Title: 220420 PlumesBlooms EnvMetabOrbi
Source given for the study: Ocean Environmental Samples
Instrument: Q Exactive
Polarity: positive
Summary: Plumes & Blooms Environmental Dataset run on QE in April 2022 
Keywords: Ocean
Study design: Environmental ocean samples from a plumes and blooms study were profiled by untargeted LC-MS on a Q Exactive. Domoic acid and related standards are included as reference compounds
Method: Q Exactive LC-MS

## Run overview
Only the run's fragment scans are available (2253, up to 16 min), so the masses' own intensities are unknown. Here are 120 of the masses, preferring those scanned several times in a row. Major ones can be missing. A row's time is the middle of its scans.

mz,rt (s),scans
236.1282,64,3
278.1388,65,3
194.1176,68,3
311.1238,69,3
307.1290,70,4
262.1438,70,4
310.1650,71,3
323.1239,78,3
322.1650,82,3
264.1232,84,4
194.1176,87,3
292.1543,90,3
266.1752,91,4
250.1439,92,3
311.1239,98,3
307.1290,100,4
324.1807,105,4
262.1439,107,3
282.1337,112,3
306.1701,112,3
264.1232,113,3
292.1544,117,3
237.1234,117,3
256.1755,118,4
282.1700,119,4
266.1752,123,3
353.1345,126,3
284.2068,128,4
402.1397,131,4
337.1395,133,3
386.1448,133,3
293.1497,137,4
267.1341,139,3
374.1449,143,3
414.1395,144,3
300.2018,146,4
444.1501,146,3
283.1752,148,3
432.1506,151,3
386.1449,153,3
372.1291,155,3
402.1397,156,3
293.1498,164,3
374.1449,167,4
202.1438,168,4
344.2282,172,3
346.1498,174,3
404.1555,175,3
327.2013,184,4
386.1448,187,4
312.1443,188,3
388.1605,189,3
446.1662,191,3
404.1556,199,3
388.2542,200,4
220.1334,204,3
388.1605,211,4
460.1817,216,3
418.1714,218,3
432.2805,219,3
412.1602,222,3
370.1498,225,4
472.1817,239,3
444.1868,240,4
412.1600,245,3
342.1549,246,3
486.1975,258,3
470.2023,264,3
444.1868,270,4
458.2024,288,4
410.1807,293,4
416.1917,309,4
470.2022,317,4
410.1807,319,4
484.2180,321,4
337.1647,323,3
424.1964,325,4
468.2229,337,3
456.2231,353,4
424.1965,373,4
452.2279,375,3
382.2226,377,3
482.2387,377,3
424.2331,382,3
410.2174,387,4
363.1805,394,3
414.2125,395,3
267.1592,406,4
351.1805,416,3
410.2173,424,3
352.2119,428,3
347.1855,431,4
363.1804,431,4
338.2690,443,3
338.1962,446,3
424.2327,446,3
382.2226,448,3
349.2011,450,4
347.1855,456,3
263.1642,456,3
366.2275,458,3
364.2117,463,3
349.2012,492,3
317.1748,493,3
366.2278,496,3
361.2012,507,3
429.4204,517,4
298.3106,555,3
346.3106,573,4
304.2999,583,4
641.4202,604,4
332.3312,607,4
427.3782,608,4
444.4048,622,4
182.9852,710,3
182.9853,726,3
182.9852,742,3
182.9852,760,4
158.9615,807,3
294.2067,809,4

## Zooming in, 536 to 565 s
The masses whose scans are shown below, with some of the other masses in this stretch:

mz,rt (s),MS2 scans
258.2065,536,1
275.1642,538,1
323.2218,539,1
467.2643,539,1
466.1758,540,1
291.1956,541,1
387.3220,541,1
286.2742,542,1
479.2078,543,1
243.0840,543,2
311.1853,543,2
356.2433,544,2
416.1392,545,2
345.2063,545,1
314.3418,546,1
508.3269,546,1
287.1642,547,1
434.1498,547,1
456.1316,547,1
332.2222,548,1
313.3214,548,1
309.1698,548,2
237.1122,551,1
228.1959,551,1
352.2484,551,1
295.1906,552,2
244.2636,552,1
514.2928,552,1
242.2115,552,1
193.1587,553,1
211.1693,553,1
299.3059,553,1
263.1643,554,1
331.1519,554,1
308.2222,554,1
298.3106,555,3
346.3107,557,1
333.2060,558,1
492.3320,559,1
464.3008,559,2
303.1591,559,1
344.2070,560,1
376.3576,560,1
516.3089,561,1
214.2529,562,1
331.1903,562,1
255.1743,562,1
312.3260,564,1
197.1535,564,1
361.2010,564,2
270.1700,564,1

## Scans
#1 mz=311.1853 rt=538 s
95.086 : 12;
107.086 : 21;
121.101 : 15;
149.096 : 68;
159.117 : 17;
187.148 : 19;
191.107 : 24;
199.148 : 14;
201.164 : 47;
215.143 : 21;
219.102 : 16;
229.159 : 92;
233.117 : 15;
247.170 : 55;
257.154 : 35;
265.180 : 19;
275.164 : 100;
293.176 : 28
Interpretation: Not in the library, but it fragments like 5,8-Dihydroxy-3,5,8-trimethyl-4a,5,6,7,7a,8,9,9a-octahydroazuleno[6,5-b]furan-2(4H)-one (CC1=C2CC3C(CCC3(C)O)C(C)(O)CC2OC1=O) offset by +44.0262 = +C2H4O. Likely C17H26O5, observed as [M+H]+. The formula is firmer than the structure.
Assigned peaks:
  95.086: C7H11+
  107.086: C8H11+
  121.101: C9H13+
  149.096: C10H13O+
  159.117: C12H15+
  187.148: C14H19+
  191.107: C12H15O2+
  215.143: C15H19O+
  229.159: C16H21O+
  233.117: C14H17O3+
  247.170: C16H23O2+
  257.154: C17H21O2+
  275.164: C17H23O3+
  293.176: C17H25O4+

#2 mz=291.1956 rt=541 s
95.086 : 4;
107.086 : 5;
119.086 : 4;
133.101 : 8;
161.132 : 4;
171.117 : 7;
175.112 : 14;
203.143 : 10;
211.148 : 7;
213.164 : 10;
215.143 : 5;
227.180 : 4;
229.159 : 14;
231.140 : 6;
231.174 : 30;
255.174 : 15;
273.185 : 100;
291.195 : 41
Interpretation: Likely formula C18H26O3 ([M+H]+, ion C18H27O3+). Confidence 0.97.
Assigned peaks:
  107.086: C8H11+
  133.101: C10H13+
  171.117: C13H15+
  175.112: C12H15O+
  203.143: C14H19O+
  211.148: C16H19+
  213.164: C16H21+
  215.143: C15H19O+
  229.159: C16H21O+
  231.174: C16H23O+
  255.174: C18H23O+
  273.185: C18H25O2+
  291.195: C18H27O3+ precursor

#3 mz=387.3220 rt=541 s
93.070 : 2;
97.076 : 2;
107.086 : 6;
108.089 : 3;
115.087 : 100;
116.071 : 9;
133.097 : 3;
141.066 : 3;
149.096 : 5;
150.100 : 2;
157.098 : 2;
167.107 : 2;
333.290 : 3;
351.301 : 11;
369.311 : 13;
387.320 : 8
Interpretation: [M+H]+ of C21H42N2O4; a weak lead is 3-hydroxyhexadecanoyl ornithine, CCCCCCCCCCCCCC(O)CC(=O)NC(CCCN)C(=O)O or something close to it. Confidence 0.61. Likely class: Carboxylic acids and derivatives.
Assigned peaks:
  107.086: C8H11+
  115.087: C5H11N2O+
  116.071: C5H10NO2+
  149.096: C10H13O+
  351.301: C21H39N2O2+
  369.311: C21H41N2O3+
  387.320: C21H43N2O4+ precursor

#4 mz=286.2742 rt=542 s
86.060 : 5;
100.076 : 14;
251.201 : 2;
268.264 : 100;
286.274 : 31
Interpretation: Likely formula C17H35NO2 ([M+H]+, ion C17H36NO2+). Confidence 0.89.
Assigned peaks:
  86.060: C4H8NO+
  100.076: C5H10NO+
  268.264: C17H34NO+
  286.274: C17H36NO2+ precursor

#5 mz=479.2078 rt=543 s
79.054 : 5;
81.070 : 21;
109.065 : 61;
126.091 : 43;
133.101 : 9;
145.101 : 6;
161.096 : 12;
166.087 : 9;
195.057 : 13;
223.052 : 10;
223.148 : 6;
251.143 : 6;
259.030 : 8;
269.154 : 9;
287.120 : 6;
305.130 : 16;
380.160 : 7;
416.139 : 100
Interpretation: Low-mass fragments fit 166.087 C9H12NO2+, 145.101 C11H13+, 133.101 C10H13+, 126.091 C7H12NO+, 109.065 C7H9O+, 81.070 C6H9+, 79.054 C6H7+.

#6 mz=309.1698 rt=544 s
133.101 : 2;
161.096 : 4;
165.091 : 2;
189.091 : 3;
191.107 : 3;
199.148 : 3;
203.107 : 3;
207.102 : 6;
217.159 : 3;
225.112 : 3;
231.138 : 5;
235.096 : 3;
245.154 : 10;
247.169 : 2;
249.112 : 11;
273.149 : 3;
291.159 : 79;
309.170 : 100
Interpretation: Likely formula C17H24O5 ([M+H]+, ion C17H25O5+). Confidence 0.99.
Assigned peaks:
  161.096: C11H13O+
  191.107: C12H15O2+
  207.102: C12H15O3+
  225.112: C12H17O4+
  231.138: C15H19O2+
  235.096: C13H15O4+
  245.154: C16H21O2+
  249.112: C14H17O4+
  291.159: C17H23O4+
  309.170: C17H25O5+ precursor

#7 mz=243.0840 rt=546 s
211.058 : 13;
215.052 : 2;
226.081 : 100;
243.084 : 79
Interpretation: Ion formula probably C15H15OS+. Confidence 0.84.
Assigned peaks:
  211.058: C14H11S+
  226.081: C15H14S+•
  243.084: C15H15OS+ precursor
Structure candidates for C15H14OS [M+H]+, most likely first:
  2-ethyl-8-methyldibenzothiophene 5-oxide, CCc1ccc2c(c1)-c1cc(C)ccc1S2=O 0.15
  9,9-dimethylthioxanthene 10-oxide, CC1(C)c2ccccc2S(=O)c2ccccc21 0.11
  3-ethyl-7-methyldibenzothiophene 5-oxide, CCc1ccc2c(c1)S(=O)c1cc(C)ccc1-2 0.04
  something else 0.70

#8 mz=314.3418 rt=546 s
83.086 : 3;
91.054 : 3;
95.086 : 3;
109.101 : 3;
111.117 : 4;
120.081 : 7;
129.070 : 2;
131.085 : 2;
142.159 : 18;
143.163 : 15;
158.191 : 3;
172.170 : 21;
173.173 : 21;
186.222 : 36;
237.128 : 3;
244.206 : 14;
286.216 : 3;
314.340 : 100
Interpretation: Likely formula C20H43NO ([M+H]+, ion C20H44NO+). Confidence 0.77.
Assigned peaks:
  83.086: C6H11+
  95.086: C7H11+
  109.101: C8H13+
  111.117: C8H15+
  142.159: C9H20N+
  158.191: C10H24N+
  172.170: C10H22NO+
  186.222: C12H28N+
  314.340: C20H44NO+ precursor

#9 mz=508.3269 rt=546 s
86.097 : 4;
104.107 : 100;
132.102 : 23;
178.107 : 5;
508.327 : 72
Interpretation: [M+H]+ of C28H45NO7; probably CCC=CCC=CCC=CCC=CCC=CCC(=O)OCC(O)COC(OCC[N+](C)(C)C)C(=O)[O-] or a near isomer. Confidence 0.71.
Assigned peaks:
  104.107: C5H14NO+
  132.102: C6H14NO2+
  178.107: C7H16NO4+
  508.327: C28H46NO7+ precursor

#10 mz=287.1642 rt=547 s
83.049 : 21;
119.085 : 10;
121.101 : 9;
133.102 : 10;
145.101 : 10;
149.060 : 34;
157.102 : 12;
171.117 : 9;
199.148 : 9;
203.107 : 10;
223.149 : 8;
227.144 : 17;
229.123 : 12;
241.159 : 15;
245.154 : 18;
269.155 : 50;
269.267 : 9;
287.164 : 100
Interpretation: Ion formula C18H23O3+; adduct and structure open. Confidence 1.00.
Assigned peaks:
  83.049: C5H7O+
  119.085: C9H11+
  121.101: C9H13+
  133.102: C10H13+
  145.101: C11H13+
  149.060: C9H9O2+
  157.102: C12H13+
  171.117: C13H15+
  199.148: C15H19+
  203.107: C13H15O2+
  223.149: C17H19+
  227.144: C16H19O+
  229.123: C15H17O2+
  241.159: C17H21O+
  245.154: C16H21O2+
  269.155: C18H21O2+
  287.164: C18H23O3+ precursor

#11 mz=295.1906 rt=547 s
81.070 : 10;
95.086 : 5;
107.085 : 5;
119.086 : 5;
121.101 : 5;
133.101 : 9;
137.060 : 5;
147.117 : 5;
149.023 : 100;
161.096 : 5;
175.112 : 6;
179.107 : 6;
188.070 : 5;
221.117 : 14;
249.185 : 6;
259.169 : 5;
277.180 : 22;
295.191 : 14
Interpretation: Ion formula C17H27O4+; adduct and structure open. Confidence 1.00.
Assigned peaks:
  81.070: C6H9+
  95.086: C7H11+
  107.085: C8H11+
  119.086: C9H11+
  121.101: C9H13+
  133.101: C10H13+
  137.060: C8H9O2+
  147.117: C11H15+
  149.023: C8H5O3+
  161.096: C11H13O+
  175.112: C12H15O+
  179.107: C11H15O2+
  221.117: C13H17O3+
  249.185: C16H25O2+
  259.169: C17H23O2+
  277.180: C17H25O3+
  295.191: C17H27O4+ precursor

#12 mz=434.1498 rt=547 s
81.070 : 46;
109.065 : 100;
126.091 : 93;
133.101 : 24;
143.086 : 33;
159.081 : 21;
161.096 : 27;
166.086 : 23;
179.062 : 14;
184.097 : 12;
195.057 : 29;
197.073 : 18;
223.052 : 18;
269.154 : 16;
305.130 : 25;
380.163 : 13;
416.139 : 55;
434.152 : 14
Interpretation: Likely formula C20H29Cl2NO5 ([M+H]+, ion C20H30Cl2NO5+). Confidence 0.90.
Assigned peaks:
  81.070: C6H9+
  109.065: C7H9O+
  126.091: C7H12NO+
  133.101: C10H13+
  143.086: C11H11+
  159.081: C11H11O+
  161.096: C11H13O+
  166.086: C9H12NO2+
  179.062: C11H12Cl+
  184.097: C9H14NO3+
  195.057: C11H12ClO+
  197.073: C11H14ClO+
  223.052: C12H12ClO2+
  269.154: C18H21O2+
  305.130: C18H22ClO2+
  380.163: C20H27ClNO4+
  416.139: C20H28Cl2NO4+
  434.152: C20H30Cl2NO5+ precursor

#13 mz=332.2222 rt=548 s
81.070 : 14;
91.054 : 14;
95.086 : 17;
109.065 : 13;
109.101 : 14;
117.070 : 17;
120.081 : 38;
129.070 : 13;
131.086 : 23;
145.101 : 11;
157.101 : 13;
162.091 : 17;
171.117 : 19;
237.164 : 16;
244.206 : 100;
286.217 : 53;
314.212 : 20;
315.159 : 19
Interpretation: Ion formula C20H30NO3+; adduct and structure open. Confidence 1.00.
Assigned peaks:
  81.070: C6H9+
  91.054: C7H7+
  95.086: C7H11+
  109.065: C7H9O+
  109.101: C8H13+
  117.070: C9H9+
  120.081: C8H10N+
  129.070: C10H9+
  131.086: C10H11+
  145.101: C11H13+
  157.101: C12H13+
  162.091: C10H12NO+
  171.117: C13H15+
  237.164: C18H21+
  244.206: C17H26N+
  286.217: C19H28NO+
  314.212: C20H28NO2+

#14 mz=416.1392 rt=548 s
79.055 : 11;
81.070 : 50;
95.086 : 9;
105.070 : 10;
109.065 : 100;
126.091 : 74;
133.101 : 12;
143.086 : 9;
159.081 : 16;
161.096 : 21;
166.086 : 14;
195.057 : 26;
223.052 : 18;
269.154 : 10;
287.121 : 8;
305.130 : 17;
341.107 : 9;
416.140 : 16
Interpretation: Appears at about the same time as scan 12, and the two masses fit one molecule, C20H29Cl2NO5, as [M+H]+ there and [M+H-H2O]+ here. So this ion is probably C20H28Cl2NO4+.
Assigned peaks:
  79.055: C6H7+
  81.070: C6H9+
  95.086: C7H11+
  105.070: C8H9+
  109.065: C7H9O+
  126.091: C7H12NO+
  133.101: C10H13+
  143.086: C11H11+
  159.081: C11H11O+
  161.096: C11H13O+
  166.086: C9H12NO2+
  195.057: C11H12ClO+
  223.052: C12H12ClO2+
  269.154: C18H21O2+
  305.130: C18H22ClO2+
  341.107: C18H23Cl2O2+
  416.140: C20H28Cl2NO4+ precursor

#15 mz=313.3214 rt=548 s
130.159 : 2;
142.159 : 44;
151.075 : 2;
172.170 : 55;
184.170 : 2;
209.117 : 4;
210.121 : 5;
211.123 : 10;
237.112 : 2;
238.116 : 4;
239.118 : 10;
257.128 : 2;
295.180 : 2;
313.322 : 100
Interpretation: Likely formula C19H40N2O ([M+H]+, ion C19H41N2O+). This scan alone may not settle the call. Confidence 0.88.
Assigned peaks:
  142.159: C9H20N+
  172.170: C10H22NO+
  313.322: C19H41N2O+ precursor
Structure candidates for C19H40N2O [M+H]+, most likely first:
  CCCCCCCCNCCC(=O)NCCCCCCCC (in silico) 0.10
  something else 0.90

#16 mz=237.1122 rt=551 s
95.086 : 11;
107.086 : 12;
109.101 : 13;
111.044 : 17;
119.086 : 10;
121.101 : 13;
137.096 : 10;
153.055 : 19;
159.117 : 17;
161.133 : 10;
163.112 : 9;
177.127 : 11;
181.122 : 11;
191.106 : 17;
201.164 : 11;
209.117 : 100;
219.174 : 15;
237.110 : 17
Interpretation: Ion formula C13H17O4+; adduct and structure open. Confidence 0.99.
Assigned peaks:
  95.086: C7H11+
  107.086: C8H11+
  109.101: C8H13+
  111.044: C6H7O2+
  119.086: C9H11+
  121.101: C9H13+
  137.096: C9H13O+
  153.055: C8H9O3+
  159.117: C12H15+
  163.112: C11H15O+
  181.122: C11H17O2+
  191.106: C12H15O2+
  209.117: C12H17O3+
  237.110: C13H17O4+ precursor

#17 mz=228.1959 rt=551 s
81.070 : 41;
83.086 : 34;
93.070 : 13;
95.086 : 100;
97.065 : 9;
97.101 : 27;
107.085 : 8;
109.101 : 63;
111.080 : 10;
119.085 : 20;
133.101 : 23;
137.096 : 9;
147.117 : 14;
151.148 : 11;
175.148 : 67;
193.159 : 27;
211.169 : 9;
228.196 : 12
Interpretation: Ion formula C13H26NO2+; adduct and structure open. Confidence 1.00. Likely class: Fatty Acyls.
Assigned peaks:
  81.070: C6H9+
  83.086: C6H11+
  93.070: C7H9+
  95.086: C7H11+
  97.065: C6H9O+
  97.101: C7H13+
  107.085: C8H11+
  109.101: C8H13+
  111.080: C7H11O+
  119.085: C9H11+
  133.101: C10H13+
  147.117: C11H15+
  151.148: C11H19+
  175.148: C13H19+
  193.159: C13H21O+
  211.169: C13H23O2+
  228.196: C13H26NO2+ precursor

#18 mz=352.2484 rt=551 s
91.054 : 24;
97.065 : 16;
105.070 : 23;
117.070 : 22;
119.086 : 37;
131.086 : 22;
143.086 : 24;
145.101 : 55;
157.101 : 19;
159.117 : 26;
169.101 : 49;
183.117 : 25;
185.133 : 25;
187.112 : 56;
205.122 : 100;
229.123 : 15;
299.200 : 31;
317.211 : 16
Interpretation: Likely formula C20H30O4 ([M+NH4]+, ion C20H34NO4+). Confidence 0.99.
Assigned peaks:
  91.054: C7H7+
  97.065: C6H9O+
  105.070: C8H9+
  117.070: C9H9+
  119.086: C9H11+
  131.086: C10H11+
  143.086: C11H11+
  145.101: C11H13+
  157.101: C12H13+
  159.117: C12H15+
  169.101: C13H13+
  183.117: C14H15+
  185.133: C14H17+
  187.112: C13H15O+
  205.122: C13H17O2+
  299.200: C20H27O2+
  317.211: C20H29O3+

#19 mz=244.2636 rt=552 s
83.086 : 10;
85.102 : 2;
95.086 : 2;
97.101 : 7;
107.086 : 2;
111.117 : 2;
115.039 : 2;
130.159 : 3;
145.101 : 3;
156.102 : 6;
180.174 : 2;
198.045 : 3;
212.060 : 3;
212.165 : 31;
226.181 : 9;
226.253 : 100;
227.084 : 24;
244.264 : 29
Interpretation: Likely formula C15H33NO ([M+H]+, ion C15H34NO+). Confidence 0.94.
Assigned peaks:
  83.086: C6H11+
  97.101: C7H13+
  226.253: C15H32N+
  244.264: C15H34NO+ precursor
Structure candidates for C15H33NO [M+H]+, most likely first:
  1-aminopentadecan-2-ol, CCCCCCCCCCCCCC(O)CN 0.06
  something else 0.94

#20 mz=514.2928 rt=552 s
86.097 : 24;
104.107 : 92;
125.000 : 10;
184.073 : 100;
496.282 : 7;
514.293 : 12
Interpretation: lysophosphatidylcholine; LPC 18:5; C26H44NO7P; [M+H]+.
Assigned peaks:
  86.097: C5H12N+
  104.107: C5H14NO+
  125.000: C2H6O4P+
  184.073: C5H15NO4P+
  496.282: C26H43NO6P+
  514.293: C26H45NO7P+ precursor

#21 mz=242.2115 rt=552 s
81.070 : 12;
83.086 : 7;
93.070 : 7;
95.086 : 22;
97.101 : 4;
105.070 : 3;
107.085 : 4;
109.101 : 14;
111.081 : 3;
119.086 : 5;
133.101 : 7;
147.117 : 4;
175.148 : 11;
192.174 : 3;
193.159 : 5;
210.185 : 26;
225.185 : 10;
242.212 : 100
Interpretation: Ion formula C14H28NO2+; adduct and structure open. Confidence 1.00.
Assigned peaks:
  81.070: C6H9+
  83.086: C6H11+
  93.070: C7H9+
  95.086: C7H11+
  97.101: C7H13+
  105.070: C8H9+
  107.085: C8H11+
  109.101: C8H13+
  111.081: C7H11O+
  119.086: C9H11+
  133.101: C10H13+
  147.117: C11H15+
  175.148: C13H19+
  193.159: C13H21O+
  210.185: C13H24NO+
  225.185: C14H25O2+
  242.212: C14H28NO2+ precursor

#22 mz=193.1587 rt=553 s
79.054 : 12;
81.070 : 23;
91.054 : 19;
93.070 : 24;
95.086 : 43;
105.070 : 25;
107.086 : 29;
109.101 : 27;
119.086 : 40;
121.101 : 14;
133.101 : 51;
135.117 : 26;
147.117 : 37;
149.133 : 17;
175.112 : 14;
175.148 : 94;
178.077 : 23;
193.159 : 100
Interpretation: Ion formula C13H21O+; adduct and structure open. May be an in-source fragment. Confidence 1.00.
Assigned peaks:
  79.054: C6H7+
  81.070: C6H9+
  91.054: C7H7+
  93.070: C7H9+
  95.086: C7H11+
  105.070: C8H9+
  107.086: C8H11+
  109.101: C8H13+
  119.086: C9H11+
  121.101: C9H13+
  133.101: C10H13+
  135.117: C10H15+
  147.117: C11H15+
  149.133: C11H17+
  175.148: C13H19+
  193.159: C13H21O+ precursor

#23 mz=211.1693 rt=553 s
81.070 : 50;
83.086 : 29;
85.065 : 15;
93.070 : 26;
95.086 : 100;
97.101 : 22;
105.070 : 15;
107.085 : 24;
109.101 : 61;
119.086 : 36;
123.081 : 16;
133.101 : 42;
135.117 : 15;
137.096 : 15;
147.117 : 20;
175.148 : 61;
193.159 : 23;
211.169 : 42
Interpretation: Probably FA 13:1;O, C13H24O3, as [M+H-H2O]+. Confidence 0.72.
Assigned peaks:
  81.070: C6H9+
  83.086: C6H11+
  85.065: C5H9O+
  93.070: C7H9+
  95.086: C7H11+
  97.101: C7H13+
  105.070: C8H9+
  107.085: C8H11+
  109.101: C8H13+
  123.081: C8H11O+
  133.101: C10H13+
  135.117: C10H15+
  137.096: C9H13O+
  147.117: C11H15+
  175.148: C13H19+
  193.159: C13H21O+
  211.169: C13H23O2+ precursor

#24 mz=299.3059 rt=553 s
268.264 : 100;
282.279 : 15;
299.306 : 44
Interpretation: [M+H]+ of C18H38N2O; a weak lead is N-[3-(methylamino)propyl]tetradecanamide, CCCCCCCCCCCCCC(=O)NCCCNC or something close to it. Confidence 0.66.
Assigned peaks:
  268.264: C17H34NO+
  282.279: C18H36NO+
  299.306: C18H39N2O+ precursor

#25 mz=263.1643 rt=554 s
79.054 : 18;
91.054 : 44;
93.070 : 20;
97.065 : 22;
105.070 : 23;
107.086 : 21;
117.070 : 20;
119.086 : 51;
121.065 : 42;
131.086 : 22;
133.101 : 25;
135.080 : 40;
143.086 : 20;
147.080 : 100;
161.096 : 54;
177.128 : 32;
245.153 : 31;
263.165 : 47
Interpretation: Ion formula C16H23O3+; adduct and structure open. Confidence 1.00.
Assigned peaks:
  79.054: C6H7+
  91.054: C7H7+
  93.070: C7H9+
  97.065: C6H9O+
  105.070: C8H9+
  107.086: C8H11+
  117.070: C9H9+
  119.086: C9H11+
  121.065: C8H9O+
  131.086: C10H11+
  133.101: C10H13+
  135.080: C9H11O+
  143.086: C11H11+
  147.080: C10H11O+
  161.096: C11H13O+
  177.128: C12H17O+
  245.153: C16H21O2+
  263.165: C16H23O3+ precursor

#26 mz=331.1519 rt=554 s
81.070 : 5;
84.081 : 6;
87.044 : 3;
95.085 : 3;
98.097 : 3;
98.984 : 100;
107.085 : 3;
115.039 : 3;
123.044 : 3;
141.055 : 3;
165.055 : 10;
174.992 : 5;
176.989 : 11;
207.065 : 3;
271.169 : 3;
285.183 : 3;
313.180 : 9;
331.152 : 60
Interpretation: Low-mass fragments fit 84.081 C5H10N+, 81.070 C6H9+. Ranked ion formulas (unconfirmed): C12H28O8P+ 0.28.

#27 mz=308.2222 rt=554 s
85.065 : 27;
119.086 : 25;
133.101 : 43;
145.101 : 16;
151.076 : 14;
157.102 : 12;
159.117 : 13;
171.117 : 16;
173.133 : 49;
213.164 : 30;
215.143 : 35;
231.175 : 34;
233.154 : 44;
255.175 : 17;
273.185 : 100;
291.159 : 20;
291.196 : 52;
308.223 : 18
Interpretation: Likely formula C18H26O3 ([M+NH4]+, ion C18H30NO3+). Confidence 0.98.
Assigned peaks:
  85.065: C5H9O+
  119.086: C9H11+
  133.101: C10H13+
  145.101: C11H13+
  151.076: C9H11O2+
  157.102: C12H13+
  159.117: C12H15+
  173.133: C13H17+
  213.164: C16H21+
  215.143: C15H19O+
  231.175: C16H23O+
  233.154: C15H21O2+
  255.175: C18H23O+
  273.185: C18H25O2+
  291.196: C18H27O3+
  308.223: C18H30NO3+ precursor

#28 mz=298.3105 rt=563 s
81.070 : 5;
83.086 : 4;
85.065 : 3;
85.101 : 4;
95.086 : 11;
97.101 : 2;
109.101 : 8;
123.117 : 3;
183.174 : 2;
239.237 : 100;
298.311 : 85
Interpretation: Ion formula C19H40NO+; adduct and structure open. Confidence 1.00.
Assigned peaks:
  81.070: C6H9+
  85.101: C6H13+
  95.086: C7H11+
  109.101: C8H13+
  239.237: C16H31O+
  298.311: C19H40NO+ precursor
Structure candidates for C19H40NO [M]+, most likely first:
  trimethyl(5-oxohexadecyl)azanium, CCCCCCCCCCCC(=O)CCCC[N+](C)(C)C 0.50
  something else 0.50

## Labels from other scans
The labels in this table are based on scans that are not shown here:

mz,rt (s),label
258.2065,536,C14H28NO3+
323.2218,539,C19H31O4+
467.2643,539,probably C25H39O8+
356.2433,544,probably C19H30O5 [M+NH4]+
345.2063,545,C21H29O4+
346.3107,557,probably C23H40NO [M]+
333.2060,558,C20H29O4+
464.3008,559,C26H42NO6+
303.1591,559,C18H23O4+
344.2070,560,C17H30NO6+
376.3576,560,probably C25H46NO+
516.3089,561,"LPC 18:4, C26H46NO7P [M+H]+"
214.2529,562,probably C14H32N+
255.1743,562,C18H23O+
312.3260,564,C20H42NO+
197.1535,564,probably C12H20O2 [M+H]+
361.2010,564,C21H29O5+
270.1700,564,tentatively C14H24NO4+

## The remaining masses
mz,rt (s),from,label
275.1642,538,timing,probably [M+H-2H2O]+ of the molecule that gives 311.1853 (C17H26O5)
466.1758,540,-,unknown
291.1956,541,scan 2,probably C18H26O3 [M+H]+
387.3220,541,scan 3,"tentatively 3-hydroxyhexadecanoyl ornithine or an isomer, C21H42N2O4 [M+H]+"
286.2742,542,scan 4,probably C17H35NO2 [M+H]+
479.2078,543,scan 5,unknown
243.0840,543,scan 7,tentatively C15H15OS+
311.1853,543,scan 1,probably C17H26O5 [M+H]+
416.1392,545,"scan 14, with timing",probably [M+H-H2O]+ of the molecule that gives 434.1498 (C20H29Cl2NO5)
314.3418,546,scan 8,probably C20H43NO [M+H]+
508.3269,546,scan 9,"likely CCC=CCC=CCC=CCC=CCC=CCC(=O)OCC(O)COC(OCC[N+](C)(C)C)C(=O)[O-] or an isomer, C28H45NO7 [M+H]+"
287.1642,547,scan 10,C18H23O3+
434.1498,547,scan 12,probably C20H29Cl2NO5 [M+H]+
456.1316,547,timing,probably [M+Na]+ of the molecule that gives 434.1498 (C20H29Cl2NO5)
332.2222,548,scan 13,C20H30NO3+
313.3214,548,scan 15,probably C19H40N2O [M+H]+
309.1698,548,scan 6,probably C17H24O5 [M+H]+
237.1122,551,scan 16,C13H17O4+
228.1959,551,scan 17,C13H26NO2+
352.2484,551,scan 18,probably C20H30O4 [M+NH4]+
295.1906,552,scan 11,C17H27O4+
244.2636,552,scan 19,probably C15H33NO [M+H]+
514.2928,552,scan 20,"LPC 18:5, C26H44NO7P [M+H]+"
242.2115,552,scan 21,C14H28NO2+
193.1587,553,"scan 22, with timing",probably [M+H-2H2O]+ of the molecule that gives 211.1693 (likely FA 13:1;O)
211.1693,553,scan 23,"likely FA 13:1;O, C13H24O3 [M+H-H2O]+"
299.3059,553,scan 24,"tentatively N-[3-(methylamino)propyl]tetradecanamide or an isomer, C18H38N2O [M+H]+, usually a lab contaminant"
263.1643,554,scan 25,C16H23O3+
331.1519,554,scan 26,unknown
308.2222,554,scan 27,probably C18H26O3 [M+NH4]+
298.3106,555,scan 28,C19H40NO+
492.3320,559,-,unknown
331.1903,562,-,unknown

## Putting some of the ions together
- At 543 s, 2 masses probably come from one molecule, C17H26O5: 311.1853 [M+H]+ and 275.1642 [M+H-2H2O]+.
- At 547 s, 3 masses probably come from one molecule, C20H29Cl2NO5: 434.1498 [M+H]+, 456.1316 [M+Na]+ and 416.1392 [M+H-H2O]+.
- At 553 s, 2 masses probably come from one molecule, likely FA 13:1;O (C13H24O3): 211.1693 [M+H-H2O]+ and 193.1587 [M+H-2H2O]+.